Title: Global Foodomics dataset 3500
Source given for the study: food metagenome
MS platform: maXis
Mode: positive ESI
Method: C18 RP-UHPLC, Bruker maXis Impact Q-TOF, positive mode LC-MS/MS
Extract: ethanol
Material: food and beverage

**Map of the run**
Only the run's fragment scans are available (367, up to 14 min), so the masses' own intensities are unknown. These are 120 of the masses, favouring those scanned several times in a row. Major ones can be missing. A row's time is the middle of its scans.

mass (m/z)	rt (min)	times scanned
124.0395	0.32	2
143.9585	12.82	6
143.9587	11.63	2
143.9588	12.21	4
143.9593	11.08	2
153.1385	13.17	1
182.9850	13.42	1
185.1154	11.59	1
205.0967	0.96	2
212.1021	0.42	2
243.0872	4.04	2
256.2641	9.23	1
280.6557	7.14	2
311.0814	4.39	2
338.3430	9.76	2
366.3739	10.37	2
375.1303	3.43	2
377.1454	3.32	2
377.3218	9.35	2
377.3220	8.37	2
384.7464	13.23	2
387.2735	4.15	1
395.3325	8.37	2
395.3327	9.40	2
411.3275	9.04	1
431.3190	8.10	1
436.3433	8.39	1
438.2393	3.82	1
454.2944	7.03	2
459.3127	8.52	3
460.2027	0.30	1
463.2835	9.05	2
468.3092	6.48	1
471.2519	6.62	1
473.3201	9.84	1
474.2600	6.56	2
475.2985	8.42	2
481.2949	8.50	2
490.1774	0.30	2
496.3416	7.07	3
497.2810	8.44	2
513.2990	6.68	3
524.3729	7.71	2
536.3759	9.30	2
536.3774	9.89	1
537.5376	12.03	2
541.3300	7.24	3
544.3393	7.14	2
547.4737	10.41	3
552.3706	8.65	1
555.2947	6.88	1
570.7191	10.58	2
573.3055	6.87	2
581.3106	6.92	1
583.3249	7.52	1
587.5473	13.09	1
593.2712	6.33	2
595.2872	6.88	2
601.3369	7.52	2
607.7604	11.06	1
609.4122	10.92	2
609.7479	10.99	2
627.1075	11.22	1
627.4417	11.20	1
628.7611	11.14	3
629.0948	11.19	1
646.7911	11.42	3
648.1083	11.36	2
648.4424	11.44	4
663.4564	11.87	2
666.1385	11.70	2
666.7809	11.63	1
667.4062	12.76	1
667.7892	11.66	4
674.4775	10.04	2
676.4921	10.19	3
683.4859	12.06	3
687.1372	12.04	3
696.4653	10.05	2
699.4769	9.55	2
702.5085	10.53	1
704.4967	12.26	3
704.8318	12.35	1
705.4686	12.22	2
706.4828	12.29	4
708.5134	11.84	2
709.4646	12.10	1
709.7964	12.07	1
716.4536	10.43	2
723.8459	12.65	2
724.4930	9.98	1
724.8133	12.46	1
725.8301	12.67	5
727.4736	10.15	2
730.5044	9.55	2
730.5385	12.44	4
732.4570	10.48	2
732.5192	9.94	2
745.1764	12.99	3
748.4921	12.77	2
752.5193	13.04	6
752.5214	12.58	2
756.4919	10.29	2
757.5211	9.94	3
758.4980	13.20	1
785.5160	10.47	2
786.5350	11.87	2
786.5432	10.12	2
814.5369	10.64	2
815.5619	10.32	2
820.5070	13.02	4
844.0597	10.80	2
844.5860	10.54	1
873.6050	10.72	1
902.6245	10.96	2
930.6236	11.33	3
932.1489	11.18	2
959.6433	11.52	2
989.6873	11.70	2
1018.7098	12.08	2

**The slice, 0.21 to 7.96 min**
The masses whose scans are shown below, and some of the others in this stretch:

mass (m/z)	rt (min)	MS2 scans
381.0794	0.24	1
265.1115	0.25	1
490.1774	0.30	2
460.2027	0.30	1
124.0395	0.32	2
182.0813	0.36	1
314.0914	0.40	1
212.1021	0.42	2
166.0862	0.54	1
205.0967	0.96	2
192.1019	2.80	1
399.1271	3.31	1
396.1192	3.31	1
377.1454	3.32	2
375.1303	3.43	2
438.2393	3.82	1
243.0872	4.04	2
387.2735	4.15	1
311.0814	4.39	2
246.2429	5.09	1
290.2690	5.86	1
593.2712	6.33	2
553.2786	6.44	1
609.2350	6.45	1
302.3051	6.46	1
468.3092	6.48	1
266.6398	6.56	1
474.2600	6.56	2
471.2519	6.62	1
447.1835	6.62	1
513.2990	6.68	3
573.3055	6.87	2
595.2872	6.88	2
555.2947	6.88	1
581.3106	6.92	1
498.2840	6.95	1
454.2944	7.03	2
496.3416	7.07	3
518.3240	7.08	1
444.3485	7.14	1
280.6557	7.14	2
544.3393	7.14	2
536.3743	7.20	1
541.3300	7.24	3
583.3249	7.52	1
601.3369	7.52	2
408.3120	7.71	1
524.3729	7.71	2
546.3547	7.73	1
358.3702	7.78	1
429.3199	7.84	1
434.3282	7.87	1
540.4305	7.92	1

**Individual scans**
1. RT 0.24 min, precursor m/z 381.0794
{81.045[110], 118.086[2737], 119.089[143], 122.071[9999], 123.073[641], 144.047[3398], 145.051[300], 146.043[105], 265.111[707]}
Tentative composition C15H18NaO10+. A better scan would help confirm this.

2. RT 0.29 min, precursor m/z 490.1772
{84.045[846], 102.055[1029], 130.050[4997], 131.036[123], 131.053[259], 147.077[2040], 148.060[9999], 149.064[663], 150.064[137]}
Probably not a sample metabolite as such: magnesium adduct ion, MgC17H30N4O11+.

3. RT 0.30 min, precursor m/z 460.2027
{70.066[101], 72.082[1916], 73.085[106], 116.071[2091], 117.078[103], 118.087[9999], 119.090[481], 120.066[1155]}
Low-mass fragments fit 120.066 C4H10NO3+, 118.087 C5H12NO2+, 116.071 C5H10NO2+, 72.082 C4H10N+. Tentative formulas, best first: C17H34NO13+, score 0.54; C21H34NO8S+, score 0.11. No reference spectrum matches.

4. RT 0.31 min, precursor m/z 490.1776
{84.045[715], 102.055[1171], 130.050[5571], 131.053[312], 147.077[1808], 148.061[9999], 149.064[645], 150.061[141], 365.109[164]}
Probably not a sample metabolite as such: magnesium adduct ion, MgC17H30N4O11+.

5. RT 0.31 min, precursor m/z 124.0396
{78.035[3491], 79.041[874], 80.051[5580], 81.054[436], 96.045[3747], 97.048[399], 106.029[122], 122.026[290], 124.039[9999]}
[M+H]+ of C6H5NO2, probably nicotinic acid, O=C(O)c1cccnc1. Class: Pyridines and derivatives.
Peak formulas, by exact mass: 124.039: C6H6NO2+ precursor | 96.045: C5H6NO+ loss of CO | 80.051: C5H6N+ loss of CO2 | 78.035: C5H4N+ loss of CH2O2
Candidates for C6H5NO2 [M+H]+, with the chance of each: nicotinic acid, O=C(O)c1cccnc1 0.89 | other 0.11

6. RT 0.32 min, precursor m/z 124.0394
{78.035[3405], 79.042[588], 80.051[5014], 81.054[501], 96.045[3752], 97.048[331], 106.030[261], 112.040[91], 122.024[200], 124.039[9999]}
[M+H]+ of C6H5NO2, probably nicotinic acid, O=C(O)c1cccnc1.
Peak formulas, by exact mass: 124.039: C6H6NO2+ precursor | 106.030: C6H4NO+ loss of H2O | 96.045: C5H6NO+ loss of CO | 80.051: C5H6N+ loss of CO2 | 78.035: C5H4N+ loss of CH2O2
Candidates for C6H5NO2 [M+H]+, with the chance of each: nicotinic acid, O=C(O)c1cccnc1 0.89 | other 0.11

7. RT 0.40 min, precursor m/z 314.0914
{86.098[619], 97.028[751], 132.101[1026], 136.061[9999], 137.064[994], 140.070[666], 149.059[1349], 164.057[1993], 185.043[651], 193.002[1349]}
Likely formula C11H15N5O4S ([M+H]+, ion C11H16N5O4S+).
Peak formulas, by exact mass: 164.057: C6H6N5O+ | 140.070: C7H10NO2+ | 97.028: C5H5O2+ | 86.098: C5H12N+
Candidates for C11H15N5O4S [M+H]+, with the chance of each: 5'-Deoxy-5'-(methylsulfinyl)adenosine, C[S+]([O-])CC1OC(n2cnc3c(N)ncnc32)C(O)C1O 0.26 | other 0.74

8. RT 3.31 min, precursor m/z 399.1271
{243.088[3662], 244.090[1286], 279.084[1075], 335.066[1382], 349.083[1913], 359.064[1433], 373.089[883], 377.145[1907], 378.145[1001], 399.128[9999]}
[M+Na]+ of C17H20N4O6; best candidate, uncertain: Riboflavin, Cc1cc2nc3c(=O)[nH]c(=O)nc-3n(CC(O)C(O)C(O)CO)c2cc1C. A better scan would help confirm this.
Candidates for C17H20N4O6 [M+Na]+, with the chance of each: Riboflavin, Cc1cc2nc3c(=O)[nH]c(=O)nc-3n(CC(O)C(O)C(O)CO)c2cc1C 0.60 | Cc1ccc2c(nc3c(=O)[nH]c(=O)nc-3n2CC(O)C(O)C(O)CO)c1C 0.03 | other 0.37

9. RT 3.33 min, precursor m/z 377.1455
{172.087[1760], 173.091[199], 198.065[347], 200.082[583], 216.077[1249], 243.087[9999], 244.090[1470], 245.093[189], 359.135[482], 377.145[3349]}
Comes out with scan 8, and together they fit one molecule, C17H20N4O6, as [M+Na]+ there and [M+H]+ here. Neutral formula C17H20N4O6 ([M+H]+); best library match Riboflavin, SMILES Cc1cc2nc3c(=O)[nH]c(=O)nc-3n(CC(O)C(O)C(O)CO)c2cc1C.
Peak formulas, by exact mass: 377.145: C17H21N4O6+ precursor | 359.135: C17H19N4O5+ loss of H2O | 200.082: C11H10N3O+ | 198.065: C11H8N3O+ | 172.087: C10H10N3+

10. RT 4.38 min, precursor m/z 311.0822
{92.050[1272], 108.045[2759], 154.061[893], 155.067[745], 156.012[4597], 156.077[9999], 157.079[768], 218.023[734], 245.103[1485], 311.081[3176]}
[M+H]+ of C12H14N4O4S, probably Sulfadimethoxine, COc1cc(NS(=O)(=O)c2ccc(N)cc2)nc(OC)n1. Class: Benzene and substituted derivatives.
Peak formulas, by exact mass: 311.081: C12H15N4O4S+ precursor | 245.103: C12H13N4O2+ loss of H2O2S | 218.023: C6H8N3O4S+ (*S(=O)(=O)Nc1cc(OC)nc(OC)n1) | 156.077: C6H10N3O2+ (*Nc1cc(OC)nc(OC)n1) | 156.012: C6H6NO2S+ (*S(=O)(=O)c1ccc(N)cc1) | 154.061: C6H8N3O2+ (*Nc1cc(OC)nc(OC)n1) | 108.045: C6H6NO+ | 92.050: C6H6N+ (*c1ccc(N)cc1)
Candidates for C12H14N4O4S [M+H]+, with the chance of each: Sulfadimethoxine, COc1cc(NS(=O)(=O)c2ccc(N)cc2)nc(OC)n1 0.79 | sulphamoprine, COc1cc(OC)nc(NS(=O)(=O)c2ccc(N)cc2)n1 0.09 | Sulfadoxine, COc1ncnc(NS(=O)(=O)c2ccc(N)cc2)c1OC 0.05 | other 0.07

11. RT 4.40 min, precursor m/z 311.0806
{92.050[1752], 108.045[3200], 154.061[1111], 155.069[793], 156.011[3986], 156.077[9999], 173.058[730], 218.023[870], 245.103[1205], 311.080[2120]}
[M+H]+ of C12H14N4O4S, probably Sulfadimethoxine, COc1cc(NS(=O)(=O)c2ccc(N)cc2)nc(OC)n1.
Peak formulas, by exact mass: 311.080: C12H15N4O4S+ precursor | 245.103: C12H13N4O2+ loss of H2O2S | 218.023: C6H8N3O4S+ (*S(=O)(=O)Nc1cc(OC)nc(OC)n1) | 156.077: C6H10N3O2+ (*Nc1cc(OC)nc(OC)n1) | 156.011: C6H6NO2S+ (*S(=O)(=O)c1ccc(N)cc1) | 154.061: C6H8N3O2+ (*Nc1cc(OC)nc(OC)n1) | 108.045: C6H6NO+ | 92.050: C6H6N+ (*c1ccc(N)cc1)
Candidates for C12H14N4O4S [M+H]+, with the chance of each: Sulfadimethoxine, COc1cc(NS(=O)(=O)c2ccc(N)cc2)nc(OC)n1 0.79 | sulphamoprine, COc1cc(OC)nc(NS(=O)(=O)c2ccc(N)cc2)n1 0.09 | Sulfadoxine, COc1ncnc(NS(=O)(=O)c2ccc(N)cc2)c1OC 0.05 | other 0.07

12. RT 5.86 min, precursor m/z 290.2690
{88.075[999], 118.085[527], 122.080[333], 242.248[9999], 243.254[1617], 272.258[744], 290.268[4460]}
Likely formula C16H35NO3 ([M+H]+, ion C16H36NO3+). Class: Organonitrogen compounds.
Peak formulas, by exact mass: 290.268: C16H36NO3+ precursor | 272.258: C16H34NO2+ loss of H2O | 242.248: C15H32NO+ loss of CH4O2 | 118.085: C5H12NO2+ | 88.075: C4H10NO+
Candidates for C16H35NO3 [M+H]+, with the chance of each: N,N-bis(2-hydroxyethyl)dodecan-1-amine oxide, CCCCCCCCCCCC[N+]([O-])(CCO)CCO 0.46 | other 0.54

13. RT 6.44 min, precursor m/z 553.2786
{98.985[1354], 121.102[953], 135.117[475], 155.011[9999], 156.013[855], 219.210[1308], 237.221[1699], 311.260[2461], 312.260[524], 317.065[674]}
A weak lead: LPI 16:1, C25H47O12P, [M+H-H2O]+.
Peak formulas, by exact mass: 317.065: C9H18O10P+ | 311.260: C19H35O3+ | 237.221: C16H29O+ | 219.210: C16H27+ | 155.011: C3H8O5P+ | 135.117: C10H15+ | 121.102: C9H13+ | 98.985: H4O4P+

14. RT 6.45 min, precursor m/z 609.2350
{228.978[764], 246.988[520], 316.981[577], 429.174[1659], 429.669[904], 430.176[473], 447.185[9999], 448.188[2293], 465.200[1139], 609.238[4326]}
Tentative composition C31H38NaO11+. Another ion of the same compound would help confirm this.

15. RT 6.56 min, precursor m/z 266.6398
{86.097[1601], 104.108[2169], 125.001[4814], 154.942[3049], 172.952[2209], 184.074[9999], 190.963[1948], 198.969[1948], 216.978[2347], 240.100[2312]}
No formula scored well. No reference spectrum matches.

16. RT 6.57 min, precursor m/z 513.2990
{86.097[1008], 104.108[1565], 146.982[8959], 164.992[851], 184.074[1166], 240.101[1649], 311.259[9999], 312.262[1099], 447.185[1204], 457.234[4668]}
Mass differences fit C4H8 to 457.234. Low-mass fragments fit 104.108 C5H14NO+, 86.097 C5H12N+. Commonly read as 104.108 (choline), though other structures fit. No formula scored well. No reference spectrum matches.

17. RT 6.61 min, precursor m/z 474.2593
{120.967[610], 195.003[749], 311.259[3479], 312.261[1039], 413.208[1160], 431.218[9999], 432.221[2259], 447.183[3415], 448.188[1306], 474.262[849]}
A weak lead: LPE 16:1, C21H42NO7P, [M+Na]+.
Peak formulas, by exact mass: 474.262: C21H42NNaO7P+ precursor | 431.218: C19H37NaO7P+ loss of C2H5N | 413.208: C19H35NaO6P+ loss of C2H7NO | 195.003: C3H9NaO6P+

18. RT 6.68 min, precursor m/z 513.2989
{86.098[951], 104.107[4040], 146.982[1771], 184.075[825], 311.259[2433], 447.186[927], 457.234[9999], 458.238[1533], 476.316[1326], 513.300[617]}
Mass differences fit C4H8 to 457.234. Low-mass fragments fit 104.107 C5H14NO+, 86.098 C5H12N+. Commonly read as 104.107 (choline), though other structures fit. No formula scored well. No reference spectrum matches.

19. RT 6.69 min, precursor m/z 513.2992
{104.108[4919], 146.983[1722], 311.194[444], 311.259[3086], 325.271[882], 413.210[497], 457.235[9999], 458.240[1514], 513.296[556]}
Mass differences fit C4H8 to 457.235. Low-mass fragments fit 104.108 C5H14NO+. Commonly read as 104.108 (choline), though other structures fit. No formula scored well. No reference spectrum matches.

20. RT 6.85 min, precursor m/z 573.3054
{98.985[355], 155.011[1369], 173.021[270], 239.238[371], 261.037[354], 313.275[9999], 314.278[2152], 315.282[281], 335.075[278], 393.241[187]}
Probably LPI 16:0, C25H49O12P, as [M+H]+.
Peak formulas, by exact mass: 313.275: C19H37O3+ | 155.011: C3H8O5P+

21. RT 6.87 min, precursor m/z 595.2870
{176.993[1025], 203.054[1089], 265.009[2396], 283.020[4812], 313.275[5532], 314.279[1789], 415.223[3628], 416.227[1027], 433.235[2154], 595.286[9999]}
Elutes with scan 20, and the two masses fit one molecule, C25H49O12P, as [M+H]+ there and [M+Na]+ here. Probably LPI 16:0, C25H49O12P, as [M+Na]+.
Peak formulas, by exact mass: 595.286: C25H49NaO12P+ precursor | 433.235: C19H39NaO7P+ | 415.223: C19H37NaO6P+ | 313.275: C19H37O3+ | 265.009: C6H11NaO8P+ | 176.993: C3H7NaO5P+

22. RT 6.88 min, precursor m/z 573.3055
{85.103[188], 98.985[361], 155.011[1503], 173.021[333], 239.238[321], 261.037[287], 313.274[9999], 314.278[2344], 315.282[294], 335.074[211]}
Probably LPI 16:0, C25H49O12P, as [M+H]+.
Peak formulas, by exact mass: 313.274: C19H37O3+ | 155.011: C3H8O5P+

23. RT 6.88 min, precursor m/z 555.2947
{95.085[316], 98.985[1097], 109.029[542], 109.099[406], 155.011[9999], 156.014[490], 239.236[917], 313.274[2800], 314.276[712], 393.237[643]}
Probably LPI 16:0, C25H49O12P, as [M+H-H2O]+.
Peak formulas, by exact mass: 313.274: C19H37O3+ | 239.236: C16H31O+ | 155.011: C3H8O5P+ | 109.029: C6H5O2+ | 98.985: H4O4P+

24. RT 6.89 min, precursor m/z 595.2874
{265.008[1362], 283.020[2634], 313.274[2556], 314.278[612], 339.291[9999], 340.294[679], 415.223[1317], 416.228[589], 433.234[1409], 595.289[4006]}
Appears at about the same time as scan 20, and the two masses fit one molecule, C25H49O12P, as [M+H]+ there and [M+Na]+ here. A weak lead: LPI 16:0, C25H49O12P, [M+Na]+.
Peak formulas, by exact mass: 595.289: C25H49NaO12P+ precursor | 433.234: C19H39NaO7P+ | 415.223: C19H37NaO6P+ | 313.274: C19H37O3+

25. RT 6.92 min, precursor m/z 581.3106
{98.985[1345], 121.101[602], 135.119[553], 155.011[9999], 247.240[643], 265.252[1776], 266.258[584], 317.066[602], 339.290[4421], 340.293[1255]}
A weak lead: LPI 18:1, C27H51O12P, [M+H-H2O]+.
Peak formulas, by exact mass: 339.290: C21H39O3+ | 265.252: C18H33O+ | 155.011: C3H8O5P+ | 121.101: C9H13+ | 98.985: H4O4P+

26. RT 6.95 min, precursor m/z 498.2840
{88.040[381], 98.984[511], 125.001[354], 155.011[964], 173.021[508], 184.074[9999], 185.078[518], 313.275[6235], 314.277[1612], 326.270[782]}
A weak lead: LPS 16:0, C22H44NO9P, [M+H]+.
Peak formulas, by exact mass: 326.270: C19H36NO3+ | 313.275: C19H37O3+ | 184.074: C5H15NO4P+ | 173.021: C3H10O6P+ | 155.011: C3H8O5P+ | 98.984: H4O4P+

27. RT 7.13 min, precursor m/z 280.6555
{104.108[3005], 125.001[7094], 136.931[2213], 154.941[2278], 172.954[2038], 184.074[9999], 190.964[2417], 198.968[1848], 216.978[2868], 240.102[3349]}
Reads as inorganic or metal-containing ion. A better scan would help confirm this.

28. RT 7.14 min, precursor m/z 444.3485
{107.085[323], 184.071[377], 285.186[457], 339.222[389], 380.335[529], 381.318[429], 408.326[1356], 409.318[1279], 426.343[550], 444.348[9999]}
Tentative composition C28H46NO3+.
Peak formulas, by exact mass: 444.348: C28H46NO3+ precursor | 408.326: C28H42NO+ loss of 2 H2O | 381.318: C27H41O+ loss of CH5NO2 | 380.335: C27H42N+ loss of CH2O2 + H2O | 285.186: C19H25O2+ | 107.085: C8H11+

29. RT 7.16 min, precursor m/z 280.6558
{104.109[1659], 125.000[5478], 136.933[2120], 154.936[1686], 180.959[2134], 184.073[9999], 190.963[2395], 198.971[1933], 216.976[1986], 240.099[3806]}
Reads as inorganic or metal-containing ion. A better scan would help confirm this.

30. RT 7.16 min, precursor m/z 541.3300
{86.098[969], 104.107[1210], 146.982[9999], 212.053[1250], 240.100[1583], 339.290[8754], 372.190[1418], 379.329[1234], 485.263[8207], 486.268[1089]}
Tentative composition C29H50O7P+. Another ion of the same compound would help confirm this.

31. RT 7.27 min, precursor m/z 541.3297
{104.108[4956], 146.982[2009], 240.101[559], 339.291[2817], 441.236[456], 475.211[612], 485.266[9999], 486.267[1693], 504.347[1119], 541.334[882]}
Tentative composition C27H51NaO7P+. Another ion of the same compound would help confirm this.
Peak formulas, by exact mass: 541.334: C27H51NaO7P+ precursor | 485.266: C23H43NaO7P+ loss of C4H8 | 441.236: C21H39NaO6P+ | 146.982: C2H5NaO4P+

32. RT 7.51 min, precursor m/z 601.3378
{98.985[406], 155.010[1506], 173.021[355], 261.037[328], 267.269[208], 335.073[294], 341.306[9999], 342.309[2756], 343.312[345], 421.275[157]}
Probably LPI 18:0, C27H53O12P, as [M+H]+.
Peak formulas, by exact mass: 341.306: C21H41O3+ | 155.010: C3H8O5P+ | 98.985: H4O4P+

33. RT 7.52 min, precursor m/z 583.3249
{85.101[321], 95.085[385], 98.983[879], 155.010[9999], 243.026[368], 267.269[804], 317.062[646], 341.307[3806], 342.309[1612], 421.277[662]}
Elutes with scan 32, and the two masses fit one molecule, C27H53O12P, as [M+H]+ there and [M+H-H2O]+ here. Probably LPI 18:0, C27H53O12P, as [M+H-H2O]+.
Peak formulas, by exact mass: 421.277: C21H41O8+ | 341.307: C21H41O3+ | 267.269: C18H35O+ | 155.010: C3H8O5P+ | 98.983: H4O4P+

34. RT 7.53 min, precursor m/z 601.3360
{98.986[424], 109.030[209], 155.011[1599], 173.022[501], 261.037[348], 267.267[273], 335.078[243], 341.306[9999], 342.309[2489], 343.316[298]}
Probably LPI 18:0, C27H53O12P, as [M+H]+.
Peak formulas, by exact mass: 341.306: C21H41O3+ | 173.022: C3H10O6P+ | 155.011: C3H8O5P+ | 98.986: H4O4P+

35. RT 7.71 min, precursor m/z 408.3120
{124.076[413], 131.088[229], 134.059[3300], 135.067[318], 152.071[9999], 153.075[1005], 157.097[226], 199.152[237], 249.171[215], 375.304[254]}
Tentative composition C24H42NO4+.
Peak formulas, by exact mass: 152.071: C8H10NO2+ | 134.059: C8H8NO+ | 124.076: C7H10NO+

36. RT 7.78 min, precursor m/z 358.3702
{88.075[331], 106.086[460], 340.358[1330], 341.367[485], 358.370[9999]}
Ion formula C22H48NO2+; adduct and structure open. A better scan would help confirm this.
Peak formulas, by exact mass: 358.370: C22H48NO2+ precursor | 340.358: C22H46NO+ loss of H2O

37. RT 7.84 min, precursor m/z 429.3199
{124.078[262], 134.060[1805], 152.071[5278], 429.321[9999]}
Ion formula C24H45O6+; adduct and structure open. A better scan would help confirm this.

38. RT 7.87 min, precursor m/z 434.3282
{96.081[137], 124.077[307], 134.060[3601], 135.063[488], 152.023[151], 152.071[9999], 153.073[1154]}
Likely formula C26H43NO4 ([M+H]+, ion C26H44NO4+).
Peak formulas, by exact mass: 152.071: C8H10NO2+ | 134.060: C8H8NO+

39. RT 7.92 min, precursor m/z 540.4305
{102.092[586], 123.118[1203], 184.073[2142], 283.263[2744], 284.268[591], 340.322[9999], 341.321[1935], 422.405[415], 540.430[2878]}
Likely formula C31H57NO6 ([M+H]+, ion C31H58NO6+). Class: Fatty Acyls.
Peak formulas, by exact mass: 540.430: C31H58NO6+ precursor | 340.322: C21H42NO2+ | 283.263: C18H35O2+ | 123.118: C9H15+ | 102.092: C5H12NO+
Candidates for C31H57NO6 [M+H]+, with the chance of each: CCCCCCCCCCCCCCCC(=O)OCCN1C(C)(C)CC(OC(=O)CCC(=O)O)CC1(C)C (in silico) 0.23 | other 0.77

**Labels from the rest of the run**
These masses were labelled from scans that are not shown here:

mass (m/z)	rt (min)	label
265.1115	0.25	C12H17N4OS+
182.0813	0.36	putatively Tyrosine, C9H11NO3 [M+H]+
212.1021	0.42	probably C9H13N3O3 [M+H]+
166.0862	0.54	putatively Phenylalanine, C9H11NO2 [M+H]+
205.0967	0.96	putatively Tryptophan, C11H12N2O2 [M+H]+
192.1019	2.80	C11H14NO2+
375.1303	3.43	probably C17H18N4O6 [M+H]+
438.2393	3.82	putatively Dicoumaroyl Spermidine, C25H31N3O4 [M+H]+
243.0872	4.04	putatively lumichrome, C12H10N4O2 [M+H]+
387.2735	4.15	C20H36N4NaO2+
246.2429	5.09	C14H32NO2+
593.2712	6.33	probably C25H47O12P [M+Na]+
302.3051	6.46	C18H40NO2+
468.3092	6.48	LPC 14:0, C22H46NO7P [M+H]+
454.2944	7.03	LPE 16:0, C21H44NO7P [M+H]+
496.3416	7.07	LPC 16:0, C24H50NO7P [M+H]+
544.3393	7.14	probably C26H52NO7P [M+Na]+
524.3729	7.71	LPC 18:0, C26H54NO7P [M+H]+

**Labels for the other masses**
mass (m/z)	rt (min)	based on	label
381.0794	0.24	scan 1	tentatively C15H18NaO10+
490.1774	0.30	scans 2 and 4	probably a magnesium adduct ion
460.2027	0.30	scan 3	unknown
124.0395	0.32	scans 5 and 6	likely nicotinic acid, C6H5NO2 [M+H]+
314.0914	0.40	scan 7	probably C11H15N5O4S [M+H]+
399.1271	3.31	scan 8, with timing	probably [M+Na]+ of the molecule that gives 377.1454 (putatively Riboflavin)
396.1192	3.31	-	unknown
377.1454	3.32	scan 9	putatively Riboflavin, C17H20N4O6 [M+H]+
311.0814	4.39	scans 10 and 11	likely Sulfadimethoxine, C12H14N4O4S [M+H]+, often an added standard
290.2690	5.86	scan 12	probably C16H35NO3 [M+H]+
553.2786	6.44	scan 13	tentatively LPI 16:1, C25H47O12P [M+H-H2O]+
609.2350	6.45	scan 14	tentatively C31H38NaO11+
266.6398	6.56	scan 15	unknown
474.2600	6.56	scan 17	tentatively LPE 16:1, C21H42NO7P [M+Na]+
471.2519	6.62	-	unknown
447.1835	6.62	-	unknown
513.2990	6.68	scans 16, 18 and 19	unknown
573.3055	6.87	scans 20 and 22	likely LPI 16:0, C25H49O12P [M+H]+
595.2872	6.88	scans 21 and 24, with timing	probably [M+Na]+ of the molecule that gives 573.3055 (likely LPI 16:0)
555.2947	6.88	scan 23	likely LPI 16:0, C25H49O12P [M+H-H2O]+
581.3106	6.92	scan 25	tentatively LPI 18:1, C27H51O12P [M+H-H2O]+
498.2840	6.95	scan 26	tentatively LPS 16:0, C22H44NO9P [M+H]+
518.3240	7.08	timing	probably [M+Na]+ of the molecule that gives 496.3416 (LPC 16:0)
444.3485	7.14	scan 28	tentatively C28H46NO3+
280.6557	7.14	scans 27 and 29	probably an inorganic or metal-containing ion
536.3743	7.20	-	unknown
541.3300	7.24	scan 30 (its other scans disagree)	tentatively C29H50O7P+
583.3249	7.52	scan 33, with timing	probably [M+H-H2O]+ of the molecule that gives 601.3369 (likely LPI 18:0)
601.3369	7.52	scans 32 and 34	likely LPI 18:0, C27H53O12P [M+H]+
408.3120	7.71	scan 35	tentatively C24H42NO4+
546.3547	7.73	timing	probably [M+Na]+ of the molecule that gives 524.3729 (LPC 18:0)
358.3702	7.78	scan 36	probably C22H48NO2+
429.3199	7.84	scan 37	probably C24H45O6+
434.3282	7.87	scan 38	probably C26H43NO4 [M+H]+
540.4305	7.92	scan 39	probably C31H57NO6 [M+H]+

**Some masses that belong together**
- At 3.32 min, 2 masses probably come from one molecule, putatively Riboflavin (C17H20N4O6): 377.1454 [M+H]+ and 399.1271 [M+Na]+.
- At 6.87 min, 2 masses probably come from one molecule, likely LPI 16:0 (C25H49O12P): 573.3055 [M+H]+ and 595.2872 [M+Na]+.
- At 7.07 min, 2 masses probably come from one molecule, LPC 16:0 (C24H50NO7P): 496.3416 [M+H]+ and 518.3240 [M+Na]+.
- At 7.52 min, 2 masses probably come from one molecule, likely LPI 18:0 (C27H53O12P): 601.3369 [M+H]+ and 583.3249 [M+H-H2O]+.
- At 7.71 min, 2 masses probably come from one molecule, LPC 18:0 (C26H54NO7P): 524.3729 [M+H]+ and 546.3547 [M+Na]+.